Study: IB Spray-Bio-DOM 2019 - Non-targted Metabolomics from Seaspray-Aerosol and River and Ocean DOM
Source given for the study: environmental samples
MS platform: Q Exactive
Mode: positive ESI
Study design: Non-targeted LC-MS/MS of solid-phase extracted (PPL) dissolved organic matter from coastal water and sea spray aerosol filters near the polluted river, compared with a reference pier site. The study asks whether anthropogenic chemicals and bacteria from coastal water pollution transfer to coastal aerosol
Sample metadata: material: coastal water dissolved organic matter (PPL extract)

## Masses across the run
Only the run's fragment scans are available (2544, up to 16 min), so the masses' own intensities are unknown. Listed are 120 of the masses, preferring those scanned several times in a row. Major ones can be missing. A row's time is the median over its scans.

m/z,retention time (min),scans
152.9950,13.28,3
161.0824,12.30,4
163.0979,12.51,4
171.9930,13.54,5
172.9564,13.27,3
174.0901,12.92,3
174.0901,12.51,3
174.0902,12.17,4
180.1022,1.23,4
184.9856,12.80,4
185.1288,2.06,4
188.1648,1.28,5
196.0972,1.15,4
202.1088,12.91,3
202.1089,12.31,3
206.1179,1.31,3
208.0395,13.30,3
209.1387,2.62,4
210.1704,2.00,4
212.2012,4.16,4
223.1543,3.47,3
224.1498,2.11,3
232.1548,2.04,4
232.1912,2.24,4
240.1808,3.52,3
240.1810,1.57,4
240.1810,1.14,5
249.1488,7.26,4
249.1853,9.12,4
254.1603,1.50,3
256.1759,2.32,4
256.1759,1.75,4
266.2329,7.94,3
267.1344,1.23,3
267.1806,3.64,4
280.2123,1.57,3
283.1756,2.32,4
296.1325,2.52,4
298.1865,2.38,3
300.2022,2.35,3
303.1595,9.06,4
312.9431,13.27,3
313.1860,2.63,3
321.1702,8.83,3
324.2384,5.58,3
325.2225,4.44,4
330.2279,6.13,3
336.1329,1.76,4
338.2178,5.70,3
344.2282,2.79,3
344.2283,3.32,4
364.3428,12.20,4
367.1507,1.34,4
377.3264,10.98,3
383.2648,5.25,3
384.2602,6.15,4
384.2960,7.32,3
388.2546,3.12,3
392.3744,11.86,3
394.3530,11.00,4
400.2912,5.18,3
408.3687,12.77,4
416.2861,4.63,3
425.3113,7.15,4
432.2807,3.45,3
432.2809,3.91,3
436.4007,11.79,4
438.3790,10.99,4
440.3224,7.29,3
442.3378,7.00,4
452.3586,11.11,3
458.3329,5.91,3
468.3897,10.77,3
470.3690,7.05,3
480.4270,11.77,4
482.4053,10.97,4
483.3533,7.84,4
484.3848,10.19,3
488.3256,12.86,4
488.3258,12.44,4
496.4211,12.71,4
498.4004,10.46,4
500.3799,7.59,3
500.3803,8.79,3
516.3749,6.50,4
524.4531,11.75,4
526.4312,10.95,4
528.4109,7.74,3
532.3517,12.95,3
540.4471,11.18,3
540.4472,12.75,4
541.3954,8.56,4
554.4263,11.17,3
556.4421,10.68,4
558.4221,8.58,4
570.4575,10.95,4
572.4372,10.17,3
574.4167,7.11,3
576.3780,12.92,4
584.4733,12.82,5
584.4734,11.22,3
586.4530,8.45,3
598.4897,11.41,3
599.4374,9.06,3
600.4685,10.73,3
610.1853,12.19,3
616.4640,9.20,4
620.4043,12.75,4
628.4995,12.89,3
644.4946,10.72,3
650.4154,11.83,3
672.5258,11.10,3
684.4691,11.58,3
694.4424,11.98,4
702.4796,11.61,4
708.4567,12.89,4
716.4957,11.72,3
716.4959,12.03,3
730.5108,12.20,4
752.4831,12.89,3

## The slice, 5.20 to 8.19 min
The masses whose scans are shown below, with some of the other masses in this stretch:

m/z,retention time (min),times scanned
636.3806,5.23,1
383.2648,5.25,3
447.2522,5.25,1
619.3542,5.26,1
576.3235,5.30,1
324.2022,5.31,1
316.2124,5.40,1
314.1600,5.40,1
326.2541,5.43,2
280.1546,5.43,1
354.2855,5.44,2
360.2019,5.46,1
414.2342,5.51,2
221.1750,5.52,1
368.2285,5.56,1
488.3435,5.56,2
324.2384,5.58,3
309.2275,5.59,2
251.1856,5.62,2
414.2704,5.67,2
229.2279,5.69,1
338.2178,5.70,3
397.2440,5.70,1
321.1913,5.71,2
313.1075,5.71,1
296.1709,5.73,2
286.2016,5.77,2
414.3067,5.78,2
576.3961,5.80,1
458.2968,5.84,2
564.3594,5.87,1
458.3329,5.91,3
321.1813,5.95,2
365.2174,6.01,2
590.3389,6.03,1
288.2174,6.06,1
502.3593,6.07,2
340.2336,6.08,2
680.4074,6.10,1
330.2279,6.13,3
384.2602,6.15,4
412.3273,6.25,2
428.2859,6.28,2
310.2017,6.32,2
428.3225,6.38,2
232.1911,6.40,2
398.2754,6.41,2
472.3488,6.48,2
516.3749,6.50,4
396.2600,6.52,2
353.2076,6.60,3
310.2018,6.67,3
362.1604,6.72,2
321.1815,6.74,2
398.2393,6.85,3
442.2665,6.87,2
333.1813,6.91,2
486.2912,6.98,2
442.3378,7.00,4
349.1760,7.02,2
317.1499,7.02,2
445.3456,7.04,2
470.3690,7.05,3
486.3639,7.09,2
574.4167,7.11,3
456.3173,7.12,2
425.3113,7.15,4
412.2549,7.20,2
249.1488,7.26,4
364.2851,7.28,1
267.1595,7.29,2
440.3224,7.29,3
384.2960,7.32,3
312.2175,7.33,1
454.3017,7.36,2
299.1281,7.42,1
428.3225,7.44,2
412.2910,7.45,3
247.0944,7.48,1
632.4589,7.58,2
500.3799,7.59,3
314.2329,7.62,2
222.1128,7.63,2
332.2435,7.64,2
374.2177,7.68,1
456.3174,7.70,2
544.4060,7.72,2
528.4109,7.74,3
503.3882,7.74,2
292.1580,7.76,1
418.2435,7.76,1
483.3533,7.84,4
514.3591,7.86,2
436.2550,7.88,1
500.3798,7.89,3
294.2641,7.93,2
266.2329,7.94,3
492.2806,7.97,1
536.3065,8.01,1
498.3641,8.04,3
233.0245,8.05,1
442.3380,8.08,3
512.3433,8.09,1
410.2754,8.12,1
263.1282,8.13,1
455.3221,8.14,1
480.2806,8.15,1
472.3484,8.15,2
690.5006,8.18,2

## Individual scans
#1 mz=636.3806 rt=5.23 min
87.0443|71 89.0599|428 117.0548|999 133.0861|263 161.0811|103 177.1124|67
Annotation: Likely COC(=O)COCCOCCOCCOCCOCCOCCOCCOCCOCCOCCOCCOCCO (C27H54O15, [M+NH4]+). (p = 0.74).
Candidates for C27H54O15 [M+NH4]+, with the chance of each: COC(=O)COCCOCCOCCOCCOCCOCCOCCOCCOCCOCCOCCOCCO (0.74) | O=C(O)CCOCCOCCOCCOCCOCCOCCOCCOCCOCCOCCOCCOCCO (0.06) | other (0.20)
Peaks: 177.1124 C8H17O4+ | 161.0811 C7H13O4+ | 117.0548 C5H9O3+ | 89.0599 C4H9O2+ | 87.0443 C4H7O2+

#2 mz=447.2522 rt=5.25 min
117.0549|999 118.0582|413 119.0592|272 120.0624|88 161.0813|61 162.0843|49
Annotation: Low-mass fragments fit 161.0813 C7H13O4+, 117.0549 C5H9O3+.

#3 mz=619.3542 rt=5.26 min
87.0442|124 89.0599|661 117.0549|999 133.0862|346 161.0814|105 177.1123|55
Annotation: Elutes with scan 1, and the two masses fit one molecule, C27H54O15, as [M+NH4]+ there and [M+H]+ here. So this ion is probably C27H55O15+.
Peaks: 177.1123 C8H17O4+ | 161.0814 C7H13O4+ | 117.0549 C5H9O3+ | 89.0599 C4H9O2+ | 87.0442 C4H7O2+

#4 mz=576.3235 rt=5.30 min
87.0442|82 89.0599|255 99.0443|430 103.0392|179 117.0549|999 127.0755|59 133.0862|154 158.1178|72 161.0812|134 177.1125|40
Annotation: [M+NH4]+ of C24H46O14; a weak lead is O=C(O)CCOCCOCCOCCOCCOCCOCCOCCOCCOCCOCCC(=O)O or something close to it. (p = 0.51). Class: Carboxylic acids and derivatives.
Candidates for C24H46O14 [M+NH4]+, with the chance of each: O=C(O)CCOCCOCCOCCOCCOCCOCCOCCOCCOCCOCCC(=O)O (0.43) | O=C(CCOCCOCCC(=O)OCCOCCOCCOCCO)OCCOCCOCCOCCO (in silico) (0.03) | other (0.54)
Peaks: 177.1125 C8H17O4+ | 161.0812 C7H13O4+ | 158.1178 C8H16NO2+ | 127.0755 C7H11O2+ | 117.0549 C5H9O3+ | 103.0392 C4H7O3+ | 99.0443 C5H7O2+ | 89.0599 C4H9O2+ | 87.0442 C4H7O2+

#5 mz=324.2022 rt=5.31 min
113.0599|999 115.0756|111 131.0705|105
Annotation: Ion C14H30NO7+, likely [M+NH4]+ of C14H26O7; structure open. (p = 0.96).
Peaks: 131.0705 C6H11O3+ | 115.0756 C6H11O2+ | 113.0599 C6H9O2+

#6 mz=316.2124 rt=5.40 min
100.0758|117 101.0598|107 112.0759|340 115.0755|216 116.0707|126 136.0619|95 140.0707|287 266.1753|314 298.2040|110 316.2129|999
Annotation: Ion C16H30NO5+, likely [M+H]+ of C16H29NO5; structure open. (p = 0.77).
Peaks: 316.2129 C16H30NO5+ (precursor) | 266.1753 C15H24NO3+ | 140.0707 C7H10NO2+ | 116.0707 C5H10NO2+ | 115.0755 C6H11O2+ | 112.0759 C6H10NO+ | 101.0598 C5H9O2+ | 100.0758 C5H10NO+

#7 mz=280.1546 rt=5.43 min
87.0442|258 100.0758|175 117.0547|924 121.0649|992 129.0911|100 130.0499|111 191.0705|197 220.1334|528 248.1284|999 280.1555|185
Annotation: Ion formula C15H22NO4+; adduct and structure open. (p = 1.00).
Peaks: 280.1555 C15H22NO4+ (precursor) | 248.1284 C14H18NO3+ (loss of CH4O) | 220.1334 C13H18NO2+ (loss of C2H4O2) | 191.0705 C11H11O3+ (loss of C4H11NO) | 130.0499 C5H8NO3+ | 129.0911 C7H13O2+ | 121.0649 C8H9O+ | 117.0547 C5H9O3+ | 100.0758 C5H10NO+ | 87.0442 C4H7O2+

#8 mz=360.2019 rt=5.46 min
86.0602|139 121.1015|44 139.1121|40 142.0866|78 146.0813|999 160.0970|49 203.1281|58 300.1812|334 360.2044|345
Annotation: Ion formula C17H30NO7+; adduct and structure open. (p = 0.95).
Peaks: 360.2044 C17H30NO7+ (precursor) | 300.1812 C15H26NO5+ (loss of C2H4O2) | 203.1281 C10H19O4+ | 160.0970 C7H14NO3+ | 146.0813 C6H12NO3+ | 142.0866 C7H12NO2+ | 139.1121 C9H15O+ | 121.1015 C9H13+ | 86.0602 C4H8NO+

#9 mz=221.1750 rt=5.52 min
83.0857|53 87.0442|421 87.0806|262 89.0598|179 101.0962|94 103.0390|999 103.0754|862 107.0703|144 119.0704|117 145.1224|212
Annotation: Ion C11H25O4+, likely [M+H]+ of C11H24O4; structure open. (p = 0.99). Class: Organooxygen compounds.
Peaks: 145.1224 C8H17O2+ (loss of C3H8O2) | 119.0704 C5H11O3+ | 107.0703 C4H11O3+ | 103.0754 C5H11O2+ | 103.0390 C4H7O3+ | 101.0962 C6H13O+ | 89.0598 C4H9O2+ | 87.0806 C5H11O+ | 87.0442 C4H7O2+ | 83.0857 C6H11+

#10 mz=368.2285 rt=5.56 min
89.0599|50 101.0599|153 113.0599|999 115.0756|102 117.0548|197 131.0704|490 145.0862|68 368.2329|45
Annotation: Ion C16H34NO8+, likely [M+NH4]+ of C16H30O8; structure open. (p = 0.86).
Peaks: 368.2329 C16H34NO8+ (precursor) | 145.0862 C7H13O3+ | 131.0704 C6H11O3+ | 117.0548 C5H9O3+ | 115.0756 C6H11O2+ | 113.0599 C6H9O2+ | 101.0599 C5H9O2+ | 89.0599 C4H9O2+

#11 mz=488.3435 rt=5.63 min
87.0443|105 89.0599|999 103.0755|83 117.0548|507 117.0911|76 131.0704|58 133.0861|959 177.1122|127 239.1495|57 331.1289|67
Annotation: Ion C22H50NO10+, likely [M+NH4]+ of C22H46O10; structure open. (p = 0.95).
Candidates for C22H46O10 [M+NH4]+, with the chance of each: CCCCC(O)COCCOCCOCCOCCOCCOCCOCCOCCO (0.17) | CC(C)CC(O)COCCOCCOCCOCCOCCOCCOCCOCCO (0.04) | CCC(C)C(O)COCCOCCOCCOCCOCCOCCOCCOCCO (0.04) | CCCCOCCOCCOCCOCCOCCOCCOCCOCCOCCO (0.04) | other (0.71)
Peaks: 239.1495 C10H23O6+ | 177.1122 C8H17O4+ | 131.0704 C6H11O3+ | 117.0911 C6H13O2+ | 117.0548 C5H9O3+ | 103.0755 C5H11O2+ | 89.0599 C4H9O2+ | 87.0443 C4H7O2+

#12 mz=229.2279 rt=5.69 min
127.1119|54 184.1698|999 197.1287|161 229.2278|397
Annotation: Ion C13H29N2O+, likely [M+H]+ of C13H28N2O; structure open. (p = 0.96).
Candidates for C13H28N2O [M+H]+, with the chance of each: N-[3-(dimethylamino)propyl]octanamide, CCCCCCCC(=O)NCCCN(C)C (0.50) | other (0.50)
Peaks: 229.2278 C13H29N2O+ (precursor) | 184.1698 C11H22NO+ (loss of C2H7N) | 127.1119 C8H15O+

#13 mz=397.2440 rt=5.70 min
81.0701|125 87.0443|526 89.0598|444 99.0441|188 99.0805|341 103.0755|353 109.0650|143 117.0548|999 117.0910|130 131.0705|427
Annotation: Ion formula C18H37O9+; adduct and structure open. Another ion of the same compound would help confirm this. (p = 0.91).
Peaks: 131.0705 C6H11O3+ | 117.0910 C6H13O2+ | 117.0548 C5H9O3+ | 109.0650 C7H9O+ | 103.0755 C5H11O2+ | 99.0805 C6H11O+ | 99.0441 C5H7O2+ | 89.0598 C4H9O2+ | 87.0443 C4H7O2+ | 81.0701 C6H9+

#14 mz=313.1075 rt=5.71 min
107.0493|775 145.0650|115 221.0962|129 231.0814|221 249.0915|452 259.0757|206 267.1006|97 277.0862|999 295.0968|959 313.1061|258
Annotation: Ion formula C18H17O5+; adduct and structure open. (p = 1.00).
Peaks: 313.1061 C18H17O5+ (precursor) | 295.0968 C18H15O4+ (loss of H2O) | 277.0862 C18H13O3+ (loss of 2 H2O) | 259.0757 C18H11O2+ (loss of 3 H2O) | 249.0915 C17H13O2+ (loss of CH2O2 + H2O) | 231.0814 C17H11O+ | 221.0962 C16H13O+ (loss of C2H4O4) | 145.0650 C10H9O+ | 107.0493 C7H7O+

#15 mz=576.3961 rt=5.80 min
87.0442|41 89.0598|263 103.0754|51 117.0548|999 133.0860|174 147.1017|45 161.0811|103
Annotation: Ion C26H58NO12+, likely [M+NH4]+ of C26H54O12; structure open. (p = 0.94).
Candidates for C26H54O12 [M+NH4]+, with the chance of each: COCCOCCOCCOCCOCCOCCOCCOCCOCCOCCOCCOC(C)C (0.16) | CCCCOCCOCCOCCOCCOCCOCCOCCOCCOCCOCCOCCO (0.08) | other (0.76)
Peaks: 161.0811 C7H13O4+ | 147.1017 C7H15O3+ | 117.0548 C5H9O3+ | 103.0754 C5H11O2+ | 89.0598 C4H9O2+ | 87.0442 C4H7O2+

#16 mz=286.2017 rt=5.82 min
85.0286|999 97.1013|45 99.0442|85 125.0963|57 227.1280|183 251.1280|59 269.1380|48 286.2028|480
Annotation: [M+H]+ of CAR 8:1, C15H27NO4 (rule-based lipid annotation). The chain is known only by its carbons and double bonds.
Peaks: 286.2028 C15H28NO4+ (precursor) | 227.1280 C12H19O4+ (loss of C3H9N) | 125.0963 C8H13O+ | 99.0442 C5H7O2+ | 97.1013 C7H13+ | 85.0286 C4H5O2+

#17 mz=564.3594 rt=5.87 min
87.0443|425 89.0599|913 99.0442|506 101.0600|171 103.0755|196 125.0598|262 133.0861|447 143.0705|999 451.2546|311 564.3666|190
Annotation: Ion C24H54NO13+, likely [M+NH4]+ of C24H50O13; structure open. (p = 0.93). Class: Organooxygen compounds.
Candidates for C24H50O13 [M+NH4]+, with the chance of each: dodecaethylene glycol, OCCOCCOCCOCCOCCOCCOCCOCCOCCOCCOCCOCCO (0.20) | other (0.80)
Peaks: 564.3666 C24H54NO13+ (precursor) | 451.2546 C21H39O10+ | 143.0705 C7H11O3+ | 125.0598 C7H9O2+ | 103.0755 C5H11O2+ | 101.0600 C5H9O2+ | 99.0442 C5H7O2+ | 89.0599 C4H9O2+ | 87.0443 C4H7O2+

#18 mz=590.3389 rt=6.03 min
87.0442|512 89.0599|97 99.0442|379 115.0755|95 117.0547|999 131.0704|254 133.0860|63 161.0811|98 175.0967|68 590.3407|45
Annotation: Ion C25H52NO14+, likely [M+NH4]+ of C25H48O14; structure open. (p = 0.97). Class: Carboxylic acids and derivatives.
Candidates for C25H48O14 [M+NH4]+, with the chance of each: COC(=O)CCOCCOCCOCCOCCOCCOCCOCCOCCOCCOCCC(=O)O (0.26) | CC(=O)OCCOCCOCCOCCOCCOCCOCCOCCOCCOCCOCCC(=O)O (0.05) | COC(=O)CCOCCOCCOCCOCCOCCOCCOCCOCCOCCOCC(=O)OC (0.03) | other (0.66)
Peaks: 590.3407 C25H52NO14+ (precursor) | 175.0967 C8H15O4+ | 161.0811 C7H13O4+ | 131.0704 C6H11O3+ | 117.0547 C5H9O3+ | 115.0755 C6H11O2+ | 99.0442 C5H7O2+ | 89.0599 C4H9O2+ | 87.0442 C4H7O2+

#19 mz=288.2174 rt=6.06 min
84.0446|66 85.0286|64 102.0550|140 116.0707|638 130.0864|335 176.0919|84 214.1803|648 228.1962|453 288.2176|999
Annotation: Ion formula C15H30NO4+; adduct and structure open. (p = 1.00).
Peaks: 288.2176 C15H30NO4+ (precursor) | 228.1962 C13H26NO2+ (loss of C2H4O2) | 214.1803 C12H24NO2+ (loss of C3H6O2) | 176.0919 C7H14NO4+ | 130.0864 C6H12NO2+ | 116.0707 C5H10NO2+ | 102.0550 C4H8NO2+ | 85.0286 C4H5O2+ | 84.0446 C4H6NO+

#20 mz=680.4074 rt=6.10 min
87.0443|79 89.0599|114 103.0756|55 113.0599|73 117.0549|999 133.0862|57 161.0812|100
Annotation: [M+NH4]+ of C29H58O16; best candidate, uncertain: COC(=O)COCCOCCOCCOCCOCCOCCOCCOCCOCCOCCOCCOCCOCCO. (p = 0.67). Class: Carboxylic acids and derivatives.
Candidates for C29H58O16 [M+NH4]+, with the chance of each: COC(=O)COCCOCCOCCOCCOCCOCCOCCOCCOCCOCCOCCOCCOCCO (0.67) | O=C(O)CCOCCOCCOCCOCCOCCOCCOCCOCCOCCOCCOCCOCCOCCO (0.03) | other (0.30)
Peaks: 161.0812 C7H13O4+ | 117.0549 C5H9O3+ | 113.0599 C6H9O2+ | 103.0756 C5H11O2+ | 89.0599 C4H9O2+ | 87.0443 C4H7O2+

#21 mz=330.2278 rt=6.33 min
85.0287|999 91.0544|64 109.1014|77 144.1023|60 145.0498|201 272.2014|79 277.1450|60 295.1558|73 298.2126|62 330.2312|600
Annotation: Fragments are those of a acylcarnitine. Mass fits CAR 10:1;O, C17H31NO5, as [M+H]+. Only the carbons, unsaturation and extra oxygens of the chain are known.
Peaks: 330.2312 C17H32NO5+ (precursor) | 145.0498 C6H9O4+ | 144.1023 C7H14NO2+ | 109.1014 C8H13+ | 91.0544 C7H7+ | 85.0287 C4H5O2+

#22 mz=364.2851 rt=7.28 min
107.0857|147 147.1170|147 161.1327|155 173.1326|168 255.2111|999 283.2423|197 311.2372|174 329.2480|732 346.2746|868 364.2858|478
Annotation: Ion formula C22H38NO3+; adduct and structure open. (p = 1.00).
Peaks: 364.2858 C22H38NO3+ (precursor) | 346.2746 C22H36NO2+ (loss of H2O) | 329.2480 C22H33O2+ (loss of H2O + NH3) | 311.2372 C22H31O+ (loss of 2 H2O + NH3) | 283.2423 C21H31+ | 255.2111 C19H27+ | 173.1326 C13H17+ | 161.1327 C12H17+ | 147.1170 C11H15+ | 107.0857 C8H11+

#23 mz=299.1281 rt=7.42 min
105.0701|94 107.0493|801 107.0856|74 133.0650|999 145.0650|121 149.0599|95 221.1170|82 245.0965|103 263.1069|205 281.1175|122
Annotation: Formula C18H18O4, ion [M+H]+. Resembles Enterolactone (O=C1OCC(Cc2cccc(O)c2)C1Cc1cccc(O)c1) but not peak for peak; possibly an isomer. (Furanoid lignans).
Peaks: 281.1175 C18H17O3+ (loss of H2O) | 263.1069 C18H15O2+ (loss of 2 H2O) | 245.0965 C18H13O+ (loss of 3 H2O) | 149.0599 C9H9O2+ | 145.0650 C10H9O+ | 133.0650 C9H9O+ | 107.0493 C7H7O+ | 105.0701 C8H9+

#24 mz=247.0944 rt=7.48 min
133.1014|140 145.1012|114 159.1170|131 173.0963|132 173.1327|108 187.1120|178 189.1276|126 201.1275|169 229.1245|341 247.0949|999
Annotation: Ion C12H16NaO4+, likely [M+Na]+ of C12H16O4; structure open. (p = 0.92).
Peaks: 247.0949 C12H16NaO4+ (precursor) | 173.0963 C12H13O+ | 145.1012 C11H13+

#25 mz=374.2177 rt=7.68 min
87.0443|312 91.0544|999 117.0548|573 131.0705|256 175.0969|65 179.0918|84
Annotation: Ion C18H32NO7+, likely [M+NH4]+ of C18H28O7; structure open. (p = 0.99).
Candidates for C18H28O7 [M+NH4]+, with the chance of each: COC(=O)COCCOCCOCCOCCOCc1ccccc1 (0.17) | O=C(CCOCCOCCOCCOCCO)OCc1ccccc1 (0.16) | O=C(O)CCOCCOCCOCCOCCOCc1ccccc1 (0.12) | other (0.55)
Peaks: 179.0918 C7H15O5+ | 175.0969 C8H15O4+ | 131.0705 C6H11O3+ | 117.0548 C5H9O3+ | 91.0544 C7H7+ | 87.0443 C4H7O2+

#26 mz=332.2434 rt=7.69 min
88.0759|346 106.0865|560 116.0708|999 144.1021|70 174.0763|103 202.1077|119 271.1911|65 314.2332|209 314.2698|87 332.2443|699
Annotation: Ion C17H34NO5+, likely [M+H]+ of C17H33NO5; structure open. (p = 0.87).
Peaks: 332.2443 C17H34NO5+ (precursor) | 314.2332 C17H32NO4+ (loss of H2O) | 271.1911 C15H27O4+ (loss of C2H7NO) | 202.1077 C9H16NO4+ | 174.0763 C7H12NO4+ | 144.1021 C7H14NO2+ | 116.0708 C5H10NO2+ | 106.0865 C4H12NO2+ | 88.0759 C4H10NO+

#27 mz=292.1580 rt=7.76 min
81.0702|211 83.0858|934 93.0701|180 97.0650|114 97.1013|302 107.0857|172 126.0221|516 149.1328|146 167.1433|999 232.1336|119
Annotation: Ion C13H26NO4S+, likely [M+H]+ of C13H25NO4S; structure open. (p = 0.90).
Peaks: 167.1433 C11H19O+ | 149.1328 C11H17+ | 126.0221 C2H8NO3S+ | 107.0857 C8H11+ | 97.1013 C7H13+ | 97.0650 C6H9O+ | 93.0701 C7H9+ | 83.0858 C6H11+ | 81.0702 C6H9+

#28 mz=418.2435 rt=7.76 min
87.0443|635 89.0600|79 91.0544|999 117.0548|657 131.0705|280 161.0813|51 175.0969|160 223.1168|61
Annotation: Ion C20H36NO8+, likely [M+NH4]+ of C20H32O8; structure open. (p = 0.95).
Candidates for C20H32O8 [M+NH4]+, with the chance of each: O=C(O)CCOCCOCCOCCOCCOCCOCc1ccccc1 (0.23) | O=C(CCOCCOCCOCCOCCOCCO)OCc1ccccc1 (0.13) | other (0.64)
Peaks: 175.0969 C8H15O4+ | 161.0813 C7H13O4+ | 131.0705 C6H11O3+ | 117.0548 C5H9O3+ | 91.0544 C7H7+ | 89.0600 C4H9O2+ | 87.0443 C4H7O2+

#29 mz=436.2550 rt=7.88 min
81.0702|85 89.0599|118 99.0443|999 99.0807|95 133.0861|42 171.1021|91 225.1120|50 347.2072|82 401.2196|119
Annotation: Ion C20H38NO9+, likely [M+NH4]+ of C20H34O9; structure open. (p = 0.94).
Peaks: 347.2072 C17H31O7+ (loss of C3H7NO2) | 225.1120 C12H17O4+ | 171.1021 C9H15O3+ | 99.0807 C6H11O+ | 99.0443 C5H7O2+ | 89.0599 C4H9O2+ | 81.0702 C6H9+

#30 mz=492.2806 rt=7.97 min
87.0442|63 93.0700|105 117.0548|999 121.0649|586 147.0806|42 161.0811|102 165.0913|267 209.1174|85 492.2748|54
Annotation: [M+NH4]+ of C23H38O10; best candidate, uncertain: COC(=O)COCCOCCOCCOCCOCCOCCOCCOc1ccccc1. (p = 0.64). Class: Phenol ethers.
Candidates for C23H38O10 [M+NH4]+, with the chance of each: COC(=O)COCCOCCOCCOCCOCCOCCOCCOc1ccccc1 (0.64) | O=C(O)CCOCCOCCOCCOCCOCCOCCOCCOc1ccccc1 (0.04) | other (0.32)
Peaks: 209.1174 C12H17O3+ | 165.0913 C10H13O2+ | 161.0811 C7H13O4+ | 147.0806 C10H11O+ | 121.0649 C8H9O+ | 117.0548 C5H9O3+ | 93.0700 C7H9+ | 87.0442 C4H7O2+

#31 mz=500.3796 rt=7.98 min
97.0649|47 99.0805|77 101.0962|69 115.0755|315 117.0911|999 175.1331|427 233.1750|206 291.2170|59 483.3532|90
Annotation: Likely PPG (8), CC(O)COC(C)COC(C)COC(C)COC(C)COC(C)COC(C)COC(C)CO (C24H50O9, [M+NH4]+). (p = 0.77). Class: Organooxygen compounds.
Candidates for C24H50O9 [M+NH4]+, with the chance of each: PPG (8), CC(O)COC(C)COC(C)COC(C)COC(C)COC(C)COC(C)COC(C)CO (0.77) | OCCCOCCCOCCCOCCCOCCCOCCCOCCCOCCCO (0.05) | CC(O)COC(C)COC(C)COC(C)COCC(C)OCC(C)OCC(C)OCC(C)O (0.04) | other (0.14)
Peaks: 483.3532 C24H51O9+ (loss of NH3) | 233.1750 C12H25O4+ | 175.1331 C9H19O3+ | 117.0911 C6H13O2+ | 115.0755 C6H11O2+ | 101.0962 C6H13O+ | 99.0805 C6H11O+ | 97.0649 C6H9O+

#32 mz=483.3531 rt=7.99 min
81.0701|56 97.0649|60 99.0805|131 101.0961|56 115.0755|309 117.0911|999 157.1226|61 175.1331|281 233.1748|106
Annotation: Elutes with scan 31, and together they fit one molecule, C24H50O9, as [M+NH4]+ there and [M+H]+ here. [M+H]+ of C24H50O9; probably PPG (8), CC(O)COC(C)COC(C)COC(C)COC(C)COC(C)COC(C)COC(C)CO or a near isomer. (p = 0.89). Class: Organooxygen compounds.
Candidates for C24H50O9 [M+H]+, with the chance of each: PPG (8), CC(O)COC(C)COC(C)COC(C)COC(C)COC(C)COC(C)COC(C)CO (0.32) | CC(O)COC(C)COC(C)COC(C)COCC(C)OCC(C)OCC(C)OCC(C)O (0.06) | other (0.62)
Peaks: 233.1748 C12H25O4+ | 175.1331 C9H19O3+ | 157.1226 C9H17O2+ | 117.0911 C6H13O2+ | 115.0755 C6H11O2+ | 101.0961 C6H13O+ | 99.0805 C6H11O+ | 97.0649 C6H9O+ | 81.0701 C6H9+

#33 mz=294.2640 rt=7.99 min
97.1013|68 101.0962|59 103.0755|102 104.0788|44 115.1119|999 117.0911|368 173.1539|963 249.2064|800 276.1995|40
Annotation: Ion C15H36NO4+, likely [M+NH4]+ of C15H32O4; structure open. (p = 0.88). Class: Organooxygen compounds.
Peaks: 249.2064 C13H29O4+ (loss of C2H7N) | 117.0911 C6H13O2+ | 115.1119 C7H15O+ | 103.0755 C5H11O2+ | 101.0962 C6H13O+ | 97.1013 C7H13+

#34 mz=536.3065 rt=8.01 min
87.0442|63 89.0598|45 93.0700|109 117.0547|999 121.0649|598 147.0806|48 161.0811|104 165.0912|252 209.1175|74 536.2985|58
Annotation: [M+NH4]+ of C25H42O11; best candidate, uncertain: COC(=O)COCCOCCOCCOCCOCCOCCOCCOCCOc1ccccc1. (p = 0.57). Class: Phenol ethers.
Candidates for C25H42O11 [M+NH4]+, with the chance of each: COC(=O)COCCOCCOCCOCCOCCOCCOCCOCCOc1ccccc1 (0.57) | O=C(O)CCOCCOCCOCCOCCOCCOCCOCCOCCOc1ccccc1 (0.08) | other (0.35)
Peaks: 209.1175 C12H17O3+ | 165.0912 C10H13O2+ | 161.0811 C7H13O4+ | 147.0806 C10H11O+ | 121.0649 C8H9O+ | 117.0547 C5H9O3+ | 93.0700 C7H9+ | 89.0598 C4H9O2+ | 87.0442 C4H7O2+

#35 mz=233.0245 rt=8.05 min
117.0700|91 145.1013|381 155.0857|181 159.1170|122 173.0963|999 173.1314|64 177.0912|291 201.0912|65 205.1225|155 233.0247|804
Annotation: No annotation.

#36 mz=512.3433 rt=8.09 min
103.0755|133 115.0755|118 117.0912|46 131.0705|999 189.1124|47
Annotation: Best ion formula, uncertain: C24H50NO10+. (p = 0.59).
Peaks: 189.1124 C9H17O4+ | 131.0705 C6H11O3+ | 117.0912 C6H13O2+ | 115.0755 C6H11O2+ | 103.0755 C5H11O2+

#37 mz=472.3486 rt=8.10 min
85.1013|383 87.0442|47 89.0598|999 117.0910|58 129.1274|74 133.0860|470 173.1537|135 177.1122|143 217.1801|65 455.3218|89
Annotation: [M+NH4]+ of C22H46O9; best candidate, uncertain: CCCCCCOCCOCCOCCOCCOCCOCCOCCOCCO. (p = 0.59). Class: Organooxygen compounds.
Candidates for C22H46O9 [M+NH4]+, with the chance of each: CCCCCCOCCOCCOCCOCCOCCOCCOCCOCCO (0.59) | CCC(C)CCOCCOCCOCCOCCOCCOCCOCCOCCO (0.08) | other (0.33)
Peaks: 455.3218 C22H47O9+ (loss of NH3) | 217.1801 C12H25O3+ | 177.1122 C8H17O4+ | 173.1537 C10H21O2+ | 129.1274 C8H17O+ | 117.0910 C6H13O2+ | 89.0598 C4H9O2+ | 87.0442 C4H7O2+ | 85.1013 C6H13+

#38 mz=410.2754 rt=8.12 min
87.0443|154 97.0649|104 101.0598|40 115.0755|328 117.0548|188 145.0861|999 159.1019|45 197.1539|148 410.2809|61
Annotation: Best ion formula, uncertain: C19H40NO8+. May be an in-source fragment. (p = 0.88).
Peaks: 197.1539 C12H21O2+ | 159.1019 C8H15O3+ | 145.0861 C7H13O3+ | 117.0548 C5H9O3+ | 115.0755 C6H11O2+ | 101.0598 C5H9O2+ | 97.0649 C6H9O+ | 87.0443 C4H7O2+

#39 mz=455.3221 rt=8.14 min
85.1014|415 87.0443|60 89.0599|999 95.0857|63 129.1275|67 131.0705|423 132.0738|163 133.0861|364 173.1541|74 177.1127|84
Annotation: Appears at about the same time as scan 37, and the two masses fit one molecule, C22H46O9, as [M+NH4]+ there and [M+H]+ here. That would make the ion C22H47O9+.
Peaks: 177.1127 C8H17O4+ | 173.1541 C10H21O2+ | 131.0705 C6H11O3+ | 129.1275 C8H17O+ | 95.0857 C7H11+ | 89.0599 C4H9O2+ | 87.0443 C4H7O2+ | 85.1014 C6H13+

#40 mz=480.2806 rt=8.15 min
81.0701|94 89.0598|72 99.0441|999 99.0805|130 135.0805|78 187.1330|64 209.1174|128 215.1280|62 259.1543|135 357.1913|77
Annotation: Ion C22H42NO10+, likely [M+NH4]+ of C22H38O10; structure open. (p = 0.98).
Peaks: 259.1543 C13H23O5+ | 215.1280 C11H19O4+ | 209.1174 C12H17O3+ | 187.1330 C10H19O3+ | 135.0805 C9H11O+ | 99.0805 C6H11O+ | 99.0441 C5H7O2+ | 89.0598 C4H9O2+ | 81.0701 C6H9+

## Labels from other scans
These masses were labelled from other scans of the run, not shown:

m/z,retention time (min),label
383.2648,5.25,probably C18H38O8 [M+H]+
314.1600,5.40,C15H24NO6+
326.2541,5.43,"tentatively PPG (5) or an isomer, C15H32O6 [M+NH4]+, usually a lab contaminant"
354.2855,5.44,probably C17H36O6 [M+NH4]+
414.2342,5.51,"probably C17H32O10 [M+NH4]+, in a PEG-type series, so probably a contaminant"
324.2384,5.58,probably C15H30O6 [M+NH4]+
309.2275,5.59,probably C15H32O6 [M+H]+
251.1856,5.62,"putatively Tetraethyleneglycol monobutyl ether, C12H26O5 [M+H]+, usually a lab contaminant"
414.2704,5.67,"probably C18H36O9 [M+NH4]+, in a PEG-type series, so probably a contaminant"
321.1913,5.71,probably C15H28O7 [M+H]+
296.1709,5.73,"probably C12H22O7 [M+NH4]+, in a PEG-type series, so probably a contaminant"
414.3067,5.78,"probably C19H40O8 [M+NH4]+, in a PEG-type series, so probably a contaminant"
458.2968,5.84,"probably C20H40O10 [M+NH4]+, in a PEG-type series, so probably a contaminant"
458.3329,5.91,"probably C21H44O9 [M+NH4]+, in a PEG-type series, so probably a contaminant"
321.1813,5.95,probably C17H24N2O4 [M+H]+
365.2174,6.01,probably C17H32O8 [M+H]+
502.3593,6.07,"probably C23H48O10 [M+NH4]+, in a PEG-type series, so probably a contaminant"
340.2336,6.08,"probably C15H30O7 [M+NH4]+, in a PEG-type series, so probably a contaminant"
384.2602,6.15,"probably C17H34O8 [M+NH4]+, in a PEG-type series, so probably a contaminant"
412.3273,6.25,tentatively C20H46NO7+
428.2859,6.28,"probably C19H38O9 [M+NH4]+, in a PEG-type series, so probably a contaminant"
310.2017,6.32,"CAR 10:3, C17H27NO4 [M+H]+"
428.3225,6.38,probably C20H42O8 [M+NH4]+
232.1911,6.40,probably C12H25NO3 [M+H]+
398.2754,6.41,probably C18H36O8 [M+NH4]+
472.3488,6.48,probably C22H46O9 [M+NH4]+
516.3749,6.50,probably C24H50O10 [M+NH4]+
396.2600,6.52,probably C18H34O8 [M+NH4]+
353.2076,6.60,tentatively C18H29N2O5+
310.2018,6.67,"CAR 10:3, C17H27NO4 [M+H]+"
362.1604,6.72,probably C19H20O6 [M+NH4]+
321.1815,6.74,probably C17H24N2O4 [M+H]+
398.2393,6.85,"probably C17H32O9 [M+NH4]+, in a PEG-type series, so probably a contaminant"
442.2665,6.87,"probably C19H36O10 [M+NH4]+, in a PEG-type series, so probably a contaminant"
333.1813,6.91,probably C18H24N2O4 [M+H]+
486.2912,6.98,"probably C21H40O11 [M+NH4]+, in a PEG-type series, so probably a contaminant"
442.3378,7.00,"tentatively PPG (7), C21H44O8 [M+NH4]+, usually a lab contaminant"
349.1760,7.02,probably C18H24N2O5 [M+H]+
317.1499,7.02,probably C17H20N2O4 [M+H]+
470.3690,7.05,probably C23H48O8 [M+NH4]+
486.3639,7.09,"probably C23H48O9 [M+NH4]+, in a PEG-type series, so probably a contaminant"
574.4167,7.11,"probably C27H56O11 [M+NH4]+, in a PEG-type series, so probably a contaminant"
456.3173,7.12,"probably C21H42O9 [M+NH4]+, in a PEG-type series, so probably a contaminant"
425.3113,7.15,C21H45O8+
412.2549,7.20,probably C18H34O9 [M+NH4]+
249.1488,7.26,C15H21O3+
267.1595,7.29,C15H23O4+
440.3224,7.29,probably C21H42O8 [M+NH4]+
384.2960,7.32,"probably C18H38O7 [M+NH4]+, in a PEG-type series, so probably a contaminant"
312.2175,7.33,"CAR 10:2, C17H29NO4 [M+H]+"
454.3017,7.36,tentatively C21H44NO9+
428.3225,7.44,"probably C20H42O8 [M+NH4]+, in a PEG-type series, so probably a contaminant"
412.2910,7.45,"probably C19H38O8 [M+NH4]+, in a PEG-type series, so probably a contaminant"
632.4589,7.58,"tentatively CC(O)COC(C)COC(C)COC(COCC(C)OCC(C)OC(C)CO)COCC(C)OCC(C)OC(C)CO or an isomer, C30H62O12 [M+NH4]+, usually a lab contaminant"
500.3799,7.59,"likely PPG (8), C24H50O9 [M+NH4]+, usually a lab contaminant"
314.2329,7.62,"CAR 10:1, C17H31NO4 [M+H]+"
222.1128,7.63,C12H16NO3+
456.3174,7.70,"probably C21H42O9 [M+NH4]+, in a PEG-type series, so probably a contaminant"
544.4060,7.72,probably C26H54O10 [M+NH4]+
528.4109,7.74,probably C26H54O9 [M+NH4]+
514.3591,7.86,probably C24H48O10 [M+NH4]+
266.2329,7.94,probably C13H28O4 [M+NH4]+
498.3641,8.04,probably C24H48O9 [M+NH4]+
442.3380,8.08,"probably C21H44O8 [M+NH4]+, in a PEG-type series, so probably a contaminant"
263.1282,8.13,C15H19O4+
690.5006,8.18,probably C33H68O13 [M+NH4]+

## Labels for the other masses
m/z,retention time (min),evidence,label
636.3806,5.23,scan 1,"likely COC(=O)COCCOCCOCCOCCOCCOCCOCCOCCOCCOCCOCCOCCO, C27H54O15 [M+NH4]+, usually a lab contaminant"
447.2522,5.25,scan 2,unlabelled
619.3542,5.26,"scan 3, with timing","probably [M+H]+ of the molecule that gives 636.3806 (C27H54O15), usually a lab contaminant"
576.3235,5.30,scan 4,"tentatively O=C(O)CCOCCOCCOCCOCCOCCOCCOCCOCCOCCOCCC(=O)O or an isomer, C24H46O14 [M+NH4]+, usually a lab contaminant"
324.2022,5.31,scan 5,probably C14H26O7 [M+NH4]+
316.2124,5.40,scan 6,probably C16H29NO5 [M+H]+
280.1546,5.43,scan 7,C15H22NO4+
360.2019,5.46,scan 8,C17H30NO7+
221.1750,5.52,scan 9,probably C11H24O4 [M+H]+
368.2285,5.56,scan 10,probably C16H30O8 [M+NH4]+
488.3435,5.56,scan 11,"probably C22H46O10 [M+NH4]+, in a PEG-type series, so probably a contaminant"
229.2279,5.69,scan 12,probably C13H28N2O [M+H]+
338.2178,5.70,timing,probably [M+NH4]+ of the molecule that gives 321.1913 (C15H28O7)
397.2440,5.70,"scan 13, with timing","probably [M+H]+ of the molecule that gives 414.2704 (C18H36O9), in a PEG-type series, so probably a contaminant"
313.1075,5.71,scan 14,C18H17O5+
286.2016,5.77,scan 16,"CAR 8:1, C15H27NO4 [M+H]+"
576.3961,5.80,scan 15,"probably C26H54O12 [M+NH4]+, in a PEG-type series, so probably a contaminant"
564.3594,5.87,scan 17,"probably C24H50O13 [M+NH4]+, in a PEG-type series, so probably a contaminant"
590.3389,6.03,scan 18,"probably C25H48O14 [M+NH4]+, in a PEG-type series, so probably a contaminant"
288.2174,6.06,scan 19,C15H30NO4+
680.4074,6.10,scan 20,"tentatively COC(=O)COCCOCCOCCOCCOCCOCCOCCOCCOCCOCCOCCOCCOCCO, C29H58O16 [M+NH4]+, usually a lab contaminant"
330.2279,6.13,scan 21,"CAR 10:1;O, C17H31NO5 [M+H]+"
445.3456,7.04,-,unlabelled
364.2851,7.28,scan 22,C22H38NO3+
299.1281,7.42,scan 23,"tentatively Enterolactone or an isomer, C18H18O4 [M+H]+"
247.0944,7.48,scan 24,probably C12H16O4 [M+Na]+
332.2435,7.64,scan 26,probably C17H33NO5 [M+H]+
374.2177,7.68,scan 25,probably C18H28O7 [M+NH4]+
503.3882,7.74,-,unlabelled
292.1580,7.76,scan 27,probably C13H25NO4S [M+H]+
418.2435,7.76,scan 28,probably C20H32O8 [M+NH4]+
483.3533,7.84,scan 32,"likely PPG (8) or an isomer, C24H50O9 [M+H]+, usually a lab contaminant"
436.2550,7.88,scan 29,probably C20H34O9 [M+NH4]+
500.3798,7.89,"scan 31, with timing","probably [M+NH4]+ of the molecule that gives 483.3533 (likely PPG (8) or an isomer), usually a lab contaminant"
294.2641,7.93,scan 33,probably C15H32O4 [M+NH4]+
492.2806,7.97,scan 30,"tentatively COC(=O)COCCOCCOCCOCCOCCOCCOCCOc1ccccc1, C23H38O10 [M+NH4]+, usually a lab contaminant"
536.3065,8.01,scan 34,"tentatively COC(=O)COCCOCCOCCOCCOCCOCCOCCOCCOc1ccccc1, C25H42O11 [M+NH4]+, usually a lab contaminant"
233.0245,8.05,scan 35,unlabelled
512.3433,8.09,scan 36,tentatively C24H50NO10+
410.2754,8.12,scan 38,tentatively C19H40NO8+
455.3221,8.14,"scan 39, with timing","probably [M+H]+ of the molecule that gives 472.3484 (tentatively CCCCCCOCCOCCOCCOCCOCCOCCOCCOCCO), usually a lab contaminant"
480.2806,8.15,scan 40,probably C22H38O10 [M+NH4]+
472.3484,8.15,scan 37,"tentatively CCCCCCOCCOCCOCCOCCOCCOCCOCCOCCO, C22H46O9 [M+NH4]+, usually a lab contaminant"

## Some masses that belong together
- At 5.23 min, 2 masses probably come from one molecule, likely COC(=O)COCCOCCOCCOCCOCCOCCOCCOCCOCCOCCOCCOCCO (C27H54O15), usually a lab contaminant: 636.3806 [M+NH4]+ and 619.3542 [M+H]+.
- At 5.67 min, 2 masses probably come from one molecule, C18H36O9, in a PEG-type series, so probably a contaminant: 414.2704 [M+NH4]+ and 397.2440 [M+H]+.
- At 5.71 min, 2 masses probably come from one molecule, C15H28O7: 321.1913 [M+H]+ and 338.2178 [M+NH4]+.
- At 7.84 min, 2 masses probably come from one molecule, likely PPG (8) or an isomer (C24H50O9), usually a lab contaminant: 483.3533 [M+H]+ and 500.3798 [M+NH4]+.
- At 8.15 min, 2 masses probably come from one molecule, tentatively CCCCCCOCCOCCOCCOCCOCCOCCOCCOCCO (C22H46O9), usually a lab contaminant: 472.3484 [M+NH4]+ and 455.3221 [M+H]+.